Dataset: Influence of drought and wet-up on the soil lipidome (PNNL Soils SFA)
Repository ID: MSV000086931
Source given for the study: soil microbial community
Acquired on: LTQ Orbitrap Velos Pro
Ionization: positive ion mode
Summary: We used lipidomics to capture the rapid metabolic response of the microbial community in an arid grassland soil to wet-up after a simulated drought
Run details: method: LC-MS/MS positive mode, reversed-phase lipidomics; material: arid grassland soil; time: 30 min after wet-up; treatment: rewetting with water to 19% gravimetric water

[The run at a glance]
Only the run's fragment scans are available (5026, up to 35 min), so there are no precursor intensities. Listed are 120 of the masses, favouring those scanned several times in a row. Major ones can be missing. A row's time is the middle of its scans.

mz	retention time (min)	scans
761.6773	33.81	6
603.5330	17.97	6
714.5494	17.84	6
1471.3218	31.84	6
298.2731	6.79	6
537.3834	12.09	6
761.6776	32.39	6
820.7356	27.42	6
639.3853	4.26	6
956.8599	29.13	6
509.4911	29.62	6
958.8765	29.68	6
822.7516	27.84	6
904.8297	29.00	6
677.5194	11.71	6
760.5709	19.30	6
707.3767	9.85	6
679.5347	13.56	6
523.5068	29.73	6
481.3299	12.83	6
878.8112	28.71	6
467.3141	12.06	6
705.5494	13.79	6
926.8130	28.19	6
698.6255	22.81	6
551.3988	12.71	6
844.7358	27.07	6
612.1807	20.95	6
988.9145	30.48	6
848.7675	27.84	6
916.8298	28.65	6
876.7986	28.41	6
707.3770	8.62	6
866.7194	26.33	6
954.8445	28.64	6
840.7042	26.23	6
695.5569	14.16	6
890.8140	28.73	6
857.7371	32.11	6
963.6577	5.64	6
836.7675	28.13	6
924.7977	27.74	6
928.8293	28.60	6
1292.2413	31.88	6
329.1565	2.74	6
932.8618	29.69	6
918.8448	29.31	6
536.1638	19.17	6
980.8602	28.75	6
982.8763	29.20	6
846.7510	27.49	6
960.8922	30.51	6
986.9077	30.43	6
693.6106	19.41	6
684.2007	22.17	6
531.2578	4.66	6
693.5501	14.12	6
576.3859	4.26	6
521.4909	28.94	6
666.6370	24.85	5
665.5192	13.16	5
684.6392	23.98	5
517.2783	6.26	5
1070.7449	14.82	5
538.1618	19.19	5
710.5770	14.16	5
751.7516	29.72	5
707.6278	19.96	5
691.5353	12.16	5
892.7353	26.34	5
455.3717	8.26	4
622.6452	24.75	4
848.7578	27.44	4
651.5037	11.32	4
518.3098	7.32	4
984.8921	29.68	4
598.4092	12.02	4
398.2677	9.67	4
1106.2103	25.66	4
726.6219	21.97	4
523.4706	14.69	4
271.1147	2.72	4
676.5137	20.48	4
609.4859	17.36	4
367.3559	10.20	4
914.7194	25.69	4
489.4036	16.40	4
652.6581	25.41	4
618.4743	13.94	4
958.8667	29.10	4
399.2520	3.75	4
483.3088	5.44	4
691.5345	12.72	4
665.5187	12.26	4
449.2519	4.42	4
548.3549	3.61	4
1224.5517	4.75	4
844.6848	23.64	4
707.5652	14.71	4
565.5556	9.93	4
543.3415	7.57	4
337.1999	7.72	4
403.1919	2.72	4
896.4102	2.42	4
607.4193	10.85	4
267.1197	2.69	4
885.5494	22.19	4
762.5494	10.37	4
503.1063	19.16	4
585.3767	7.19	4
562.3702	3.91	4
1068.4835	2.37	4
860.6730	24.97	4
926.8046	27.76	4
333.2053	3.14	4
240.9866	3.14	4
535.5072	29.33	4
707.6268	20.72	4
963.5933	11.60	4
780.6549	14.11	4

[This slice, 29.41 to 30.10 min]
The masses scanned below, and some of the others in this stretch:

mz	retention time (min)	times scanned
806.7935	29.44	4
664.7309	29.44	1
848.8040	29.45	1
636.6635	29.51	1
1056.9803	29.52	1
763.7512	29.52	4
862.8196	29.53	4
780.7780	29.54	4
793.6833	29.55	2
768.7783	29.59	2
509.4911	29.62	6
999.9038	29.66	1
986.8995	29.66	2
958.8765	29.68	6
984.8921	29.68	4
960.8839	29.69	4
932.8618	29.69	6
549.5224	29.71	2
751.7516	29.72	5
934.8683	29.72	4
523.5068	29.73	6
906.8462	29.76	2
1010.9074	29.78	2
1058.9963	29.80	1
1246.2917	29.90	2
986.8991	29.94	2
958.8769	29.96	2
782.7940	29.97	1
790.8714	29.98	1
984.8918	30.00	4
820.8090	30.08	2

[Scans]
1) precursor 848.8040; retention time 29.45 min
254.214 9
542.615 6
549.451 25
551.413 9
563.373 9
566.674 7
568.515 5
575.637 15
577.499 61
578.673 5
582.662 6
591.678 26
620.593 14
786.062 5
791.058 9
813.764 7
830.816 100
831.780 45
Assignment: Tentative composition C54H106NO5+.

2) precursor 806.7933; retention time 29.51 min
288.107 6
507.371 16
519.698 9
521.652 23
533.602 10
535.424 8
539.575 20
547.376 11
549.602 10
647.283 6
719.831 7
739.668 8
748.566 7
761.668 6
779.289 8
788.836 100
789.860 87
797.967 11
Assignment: Tentative composition C52H104NO4+. A better scan would help confirm this.

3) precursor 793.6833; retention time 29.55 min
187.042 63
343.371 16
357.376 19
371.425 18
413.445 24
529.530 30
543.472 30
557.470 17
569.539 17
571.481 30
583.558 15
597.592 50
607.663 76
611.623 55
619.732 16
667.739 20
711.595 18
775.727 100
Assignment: Composition C56H89O2+; not identified further. A better scan would help confirm this. Some main peaks are unassigned, so the spectrum may be mixed.

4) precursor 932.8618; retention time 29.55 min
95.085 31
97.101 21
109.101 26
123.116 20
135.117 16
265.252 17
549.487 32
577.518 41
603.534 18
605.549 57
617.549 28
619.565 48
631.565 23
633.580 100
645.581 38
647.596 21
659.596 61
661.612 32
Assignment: Lipid: TG 56:2 (C59H110O6, [M+NH4]+).
Annotated peaks:
- m/z 661.612 C43H81O4+
- m/z 659.596 C43H79O4+
- m/z 647.596 C42H79O4+
- m/z 645.581 C42H77O4+
- m/z 633.580 C41H77O4+
- m/z 631.565 C41H75O4+
- m/z 619.565 C40H75O4+
- m/z 617.549 C40H73O4+
- m/z 605.549 C39H73O4+
- m/z 603.534 C39H71O4+
- m/z 577.518 C37H69O4+
- m/z 549.487 C35H65O4+
- m/z 265.252 C18H33O+
- m/z 135.117 C10H15+
- m/z 123.116 C9H15+
- m/z 109.101 C8H13+
- m/z 97.101 C7H13+
- m/z 95.085 C7H11+

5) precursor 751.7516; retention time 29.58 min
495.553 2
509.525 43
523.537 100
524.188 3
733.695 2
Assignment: Tentative composition C49H99O4+. A better scan would help confirm this. Some main peaks are unassigned, so the spectrum may be mixed.

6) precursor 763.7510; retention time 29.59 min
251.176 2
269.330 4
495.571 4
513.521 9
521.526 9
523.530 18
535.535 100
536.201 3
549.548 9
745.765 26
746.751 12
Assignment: Tentative composition C50H99O4+. Some main peaks are unassigned, so the spectrum may be mixed.

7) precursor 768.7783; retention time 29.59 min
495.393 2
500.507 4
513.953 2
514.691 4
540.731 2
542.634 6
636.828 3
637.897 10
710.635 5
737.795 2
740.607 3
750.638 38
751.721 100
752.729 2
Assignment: Tentative composition C49H102NO4+. Another ion of the same compound would help confirm this.

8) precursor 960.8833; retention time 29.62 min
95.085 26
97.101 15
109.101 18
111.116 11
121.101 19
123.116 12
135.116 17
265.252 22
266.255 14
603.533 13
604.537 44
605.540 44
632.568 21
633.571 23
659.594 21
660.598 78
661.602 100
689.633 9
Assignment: Tentative composition C61H116NO6+. The selected precursor is its M+2 isotope peak.

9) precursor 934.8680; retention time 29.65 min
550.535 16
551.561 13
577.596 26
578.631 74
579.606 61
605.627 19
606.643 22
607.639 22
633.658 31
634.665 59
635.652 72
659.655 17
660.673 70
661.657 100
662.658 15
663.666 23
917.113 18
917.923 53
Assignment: Tentative composition C59H114NO6+. The selected precursor is its M+2 isotope peak.

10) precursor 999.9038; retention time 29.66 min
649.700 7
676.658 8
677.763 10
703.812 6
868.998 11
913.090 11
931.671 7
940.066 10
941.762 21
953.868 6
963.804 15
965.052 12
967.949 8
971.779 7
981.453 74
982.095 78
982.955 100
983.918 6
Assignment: Tentative composition C63H119N2O6+. Another ion of the same compound would help confirm this.

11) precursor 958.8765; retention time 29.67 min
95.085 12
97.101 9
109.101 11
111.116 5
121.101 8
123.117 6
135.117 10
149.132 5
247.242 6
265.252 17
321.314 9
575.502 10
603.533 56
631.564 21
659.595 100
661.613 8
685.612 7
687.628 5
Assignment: triacylglycerol; TG 58:3; C61H112O6; [M+NH4]+.
Annotated peaks:
- m/z 687.628 C45H83O4+
- m/z 685.612 C45H81O4+
- m/z 661.613 C43H81O4+
- m/z 659.595 C43H79O4+
- m/z 631.564 C41H75O4+
- m/z 603.533 C39H71O4+
- m/z 575.502 C37H67O4+
- m/z 321.314 C22H41O+
- m/z 265.252 C18H33O+
- m/z 247.242 C18H31+
- m/z 149.132 C11H17+
- m/z 135.117 C10H15+
- m/z 123.117 C9H15+
- m/z 121.101 C9H13+
- m/z 111.116 C8H15+
- m/z 109.101 C8H13+
- m/z 97.101 C7H13+
- m/z 95.085 C7H11+

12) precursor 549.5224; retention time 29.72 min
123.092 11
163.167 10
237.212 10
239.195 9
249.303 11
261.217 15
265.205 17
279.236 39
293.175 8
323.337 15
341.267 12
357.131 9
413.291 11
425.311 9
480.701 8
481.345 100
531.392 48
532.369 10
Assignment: By mass alone: 123.092 C7H11N2+.

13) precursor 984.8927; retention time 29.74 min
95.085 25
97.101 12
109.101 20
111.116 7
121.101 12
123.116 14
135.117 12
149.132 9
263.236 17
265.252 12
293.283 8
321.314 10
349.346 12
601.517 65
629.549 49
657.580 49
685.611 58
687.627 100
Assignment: Lipid: TG 60:4 (C63H114O6, [M+NH4]+).
Annotated peaks:
- m/z 687.627 C45H83O4+
- m/z 685.611 C45H81O4+
- m/z 657.580 C43H77O4+
- m/z 629.549 C41H73O4+
- m/z 601.517 C39H69O4+
- m/z 349.346 C24H45O+
- m/z 321.314 C22H41O+
- m/z 293.283 C20H37O+
- m/z 265.252 C18H33O+
- m/z 263.236 C18H31O+
- m/z 149.132 C11H17+
- m/z 135.117 C10H15+
- m/z 123.116 C9H15+
- m/z 121.101 C9H13+
- m/z 111.116 C8H15+
- m/z 109.101 C8H13+
- m/z 97.101 C7H13+
- m/z 95.085 C7H11+

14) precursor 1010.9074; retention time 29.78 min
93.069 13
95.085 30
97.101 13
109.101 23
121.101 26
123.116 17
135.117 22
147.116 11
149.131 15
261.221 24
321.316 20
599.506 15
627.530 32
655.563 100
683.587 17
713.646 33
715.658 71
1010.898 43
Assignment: [M+NH4]+ of TG 62:5, C65H116O6 (rule-based lipid annotation).
Annotated peaks:
- m/z 1010.898 C65H120NO6+ (precursor)
- m/z 715.658 C47H87O4+
- m/z 655.563 C43H75O4+
- m/z 627.530 C41H71O4+
- m/z 261.221 C18H29O+
- m/z 149.131 C11H17+
- m/z 147.116 C11H15+
- m/z 135.117 C10H15+
- m/z 123.116 C9H15+
- m/z 121.101 C9H13+
- m/z 109.101 C8H13+
- m/z 97.101 C7H13+
- m/z 95.085 C7H11+
- m/z 93.069 C7H9+

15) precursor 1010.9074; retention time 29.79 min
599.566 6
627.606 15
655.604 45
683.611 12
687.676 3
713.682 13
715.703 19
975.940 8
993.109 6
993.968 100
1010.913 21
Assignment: Tentative composition C65H120NO6+.

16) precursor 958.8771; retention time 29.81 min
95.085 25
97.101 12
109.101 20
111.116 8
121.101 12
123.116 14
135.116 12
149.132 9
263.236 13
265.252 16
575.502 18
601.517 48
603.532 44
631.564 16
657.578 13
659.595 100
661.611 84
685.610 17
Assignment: triacylglycerol; TG 58:3; C61H112O6; [M+NH4]+.
Annotated peaks:
- m/z 685.610 C45H81O4+
- m/z 661.611 C43H81O4+
- m/z 659.595 C43H79O4+
- m/z 657.578 C43H77O4+
- m/z 631.564 C41H75O4+
- m/z 603.532 C39H71O4+
- m/z 601.517 C39H69O4+
- m/z 575.502 C37H67O4+
- m/z 265.252 C18H33O+
- m/z 263.236 C18H31O+
- m/z 149.132 C11H17+
- m/z 135.116 C10H15+
- m/z 123.116 C9H15+
- m/z 121.101 C9H13+
- m/z 111.116 C8H15+
- m/z 109.101 C8H13+
- m/z 97.101 C7H13+
- m/z 95.085 C7H11+

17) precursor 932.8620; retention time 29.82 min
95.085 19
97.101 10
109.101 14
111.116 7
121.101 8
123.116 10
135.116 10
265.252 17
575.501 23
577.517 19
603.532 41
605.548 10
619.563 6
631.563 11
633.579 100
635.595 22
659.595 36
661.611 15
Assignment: Lipid: TG 56:2 (C59H110O6, [M+NH4]+).
Annotated peaks:
- m/z 661.611 C43H81O4+
- m/z 659.595 C43H79O4+
- m/z 635.595 C41H79O4+
- m/z 633.579 C41H77O4+
- m/z 631.563 C41H75O4+
- m/z 619.563 C40H75O4+
- m/z 605.548 C39H73O4+
- m/z 603.532 C39H71O4+
- m/z 577.517 C37H69O4+
- m/z 575.501 C37H67O4+
- m/z 265.252 C18H33O+
- m/z 135.116 C10H15+
- m/z 123.116 C9H15+
- m/z 121.101 C9H13+
- m/z 111.116 C8H15+
- m/z 109.101 C8H13+
- m/z 97.101 C7H13+
- m/z 95.085 C7H11+

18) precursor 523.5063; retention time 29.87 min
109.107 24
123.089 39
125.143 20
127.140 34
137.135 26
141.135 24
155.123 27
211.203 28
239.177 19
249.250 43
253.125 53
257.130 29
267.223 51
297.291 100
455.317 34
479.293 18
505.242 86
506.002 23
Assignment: Tentative composition C34H67O3+. A better scan would help confirm this.

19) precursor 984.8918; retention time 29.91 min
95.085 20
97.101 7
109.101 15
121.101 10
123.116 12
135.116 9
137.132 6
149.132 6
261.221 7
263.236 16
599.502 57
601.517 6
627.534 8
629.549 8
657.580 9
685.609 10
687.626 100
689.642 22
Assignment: [M+NH4]+ of TG 60:4, C63H114O6 (rule-based lipid annotation).
Annotated peaks:
- m/z 689.642 C45H85O4+
- m/z 687.626 C45H83O4+
- m/z 685.609 C45H81O4+
- m/z 657.580 C43H77O4+
- m/z 629.549 C41H73O4+
- m/z 627.534 C41H71O4+
- m/z 601.517 C39H69O4+
- m/z 599.502 C39H67O4+
- m/z 263.236 C18H31O+
- m/z 261.221 C18H29O+
- m/z 149.132 C11H17+
- m/z 137.132 C10H17+
- m/z 135.116 C10H15+
- m/z 123.116 C9H15+
- m/z 121.101 C9H13+
- m/z 109.101 C8H13+
- m/z 97.101 C7H13+
- m/z 95.085 C7H11+

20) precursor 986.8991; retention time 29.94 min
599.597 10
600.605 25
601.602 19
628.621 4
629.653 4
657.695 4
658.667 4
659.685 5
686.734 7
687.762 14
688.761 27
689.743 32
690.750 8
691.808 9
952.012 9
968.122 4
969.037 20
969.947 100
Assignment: Tentative composition C63H118NO6+. The selected precursor is its M+2 isotope peak.

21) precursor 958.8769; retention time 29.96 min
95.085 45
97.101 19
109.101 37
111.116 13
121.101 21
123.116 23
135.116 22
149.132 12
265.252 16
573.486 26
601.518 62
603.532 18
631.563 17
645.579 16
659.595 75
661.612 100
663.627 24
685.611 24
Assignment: Lipid: TG 58:3 (C61H112O6, [M+NH4]+).
Annotated peaks:
- m/z 685.611 C45H81O4+
- m/z 663.627 C43H83O4+
- m/z 661.612 C43H81O4+
- m/z 659.595 C43H79O4+
- m/z 645.579 C42H77O4+
- m/z 631.563 C41H75O4+
- m/z 603.532 C39H71O4+
- m/z 601.518 C39H69O4+
- m/z 573.486 C37H65O4+
- m/z 265.252 C18H33O+
- m/z 149.132 C11H17+
- m/z 135.116 C10H15+
- m/z 123.116 C9H15+
- m/z 121.101 C9H13+
- m/z 111.116 C8H15+
- m/z 109.101 C8H13+
- m/z 97.101 C7H13+
- m/z 95.085 C7H11+

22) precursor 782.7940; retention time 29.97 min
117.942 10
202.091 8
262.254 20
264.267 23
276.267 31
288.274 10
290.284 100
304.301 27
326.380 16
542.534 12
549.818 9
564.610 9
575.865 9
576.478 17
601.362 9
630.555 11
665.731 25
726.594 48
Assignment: Tentative composition C50H104NO4+. Another ion of the same compound would help confirm this.

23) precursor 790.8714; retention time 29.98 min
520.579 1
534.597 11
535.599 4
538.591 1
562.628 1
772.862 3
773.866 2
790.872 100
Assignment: Tentatively N,N-dioctadecyloctadecan-1-amine oxide, CCCCCCCCCCCCCCCCCC[N+]([O-])(CCCCCCCCCCCCCCCCCC)CCCCCCCCCCCCCCCCCC or a related isomer (C54H111NO, [M+H]+). Confidence 0.60.
Annotated peaks:
- m/z 790.872 C54H112NO+ (precursor)
- m/z 772.862 C54H110N+ (loss of H2O)
- m/z 562.628 C39H80N+
- m/z 538.591 C36H76NO+
- m/z 534.597 C37H76N+
- m/z 520.579 C36H74N+

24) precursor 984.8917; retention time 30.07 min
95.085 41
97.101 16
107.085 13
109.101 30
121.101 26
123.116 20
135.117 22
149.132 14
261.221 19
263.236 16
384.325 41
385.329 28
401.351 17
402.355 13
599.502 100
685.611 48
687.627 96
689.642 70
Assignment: Composition C63H118NO6+; not identified further. Confidence 1.00. Class: Glycerolipids.
Annotated peaks:
- m/z 689.642 C45H85O4+
- m/z 687.627 C45H83O4+
- m/z 685.611 C45H81O4+
- m/z 599.502 C39H67O4+
- m/z 402.355 C23H48NO4+
- m/z 385.329 C23H45O4+
- m/z 384.325 C26H42NO+
- m/z 263.236 C18H31O+
- m/z 261.221 C18H29O+
- m/z 149.132 C11H17+
- m/z 135.117 C10H15+
- m/z 123.116 C9H15+
- m/z 121.101 C9H13+
- m/z 109.101 C8H13+
- m/z 107.085 C8H11+
- m/z 97.101 C7H13+
- m/z 95.085 C7H11+

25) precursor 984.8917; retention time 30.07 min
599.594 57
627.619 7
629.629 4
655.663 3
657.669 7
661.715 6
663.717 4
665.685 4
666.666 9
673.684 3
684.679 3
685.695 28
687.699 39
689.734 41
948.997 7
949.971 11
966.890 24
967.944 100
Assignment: Tentative composition C63H118NO6+.

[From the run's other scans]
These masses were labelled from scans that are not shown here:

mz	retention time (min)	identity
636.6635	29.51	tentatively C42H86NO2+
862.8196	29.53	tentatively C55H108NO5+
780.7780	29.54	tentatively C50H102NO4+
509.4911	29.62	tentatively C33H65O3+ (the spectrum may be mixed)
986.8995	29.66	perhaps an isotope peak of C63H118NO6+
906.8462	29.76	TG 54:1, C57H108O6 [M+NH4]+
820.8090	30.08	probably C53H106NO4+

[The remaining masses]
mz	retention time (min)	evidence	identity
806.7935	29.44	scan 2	tentatively C52H104NO4+
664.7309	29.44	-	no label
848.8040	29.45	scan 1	tentatively C54H106NO5+
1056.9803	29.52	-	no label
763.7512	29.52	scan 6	tentatively C50H99O4+ (the spectrum may be mixed)
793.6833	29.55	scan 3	probably C56H89O2+ (the spectrum may be mixed)
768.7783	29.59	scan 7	tentatively C49H102NO4+
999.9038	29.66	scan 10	tentatively C63H119N2O6+
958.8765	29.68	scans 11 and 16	TG 58:3, C61H112O6 [M+NH4]+
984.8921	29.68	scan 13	TG 60:4, C63H114O6 [M+NH4]+
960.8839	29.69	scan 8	perhaps an isotope peak of C61H116NO6+
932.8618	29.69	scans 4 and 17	TG 56:2, C59H110O6 [M+NH4]+
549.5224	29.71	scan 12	no label
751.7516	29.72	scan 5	tentatively C49H99O4+ (the spectrum may be mixed)
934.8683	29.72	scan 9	perhaps an isotope peak of C59H114NO6+
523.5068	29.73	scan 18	tentatively C34H67O3+
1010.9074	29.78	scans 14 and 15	TG 62:5, C65H116O6 [M+NH4]+
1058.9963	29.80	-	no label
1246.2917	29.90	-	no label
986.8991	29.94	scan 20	perhaps an isotope peak of C63H118NO6+
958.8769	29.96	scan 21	TG 58:3, C61H112O6 [M+NH4]+
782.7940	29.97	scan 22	tentatively C50H104NO4+
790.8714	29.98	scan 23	tentatively N,N-dioctadecyloctadecan-1-amine oxide or an isomer, C54H111NO [M+H]+, usually a lab contaminant
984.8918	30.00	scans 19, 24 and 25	TG 60:4, C63H114O6 [M+NH4]+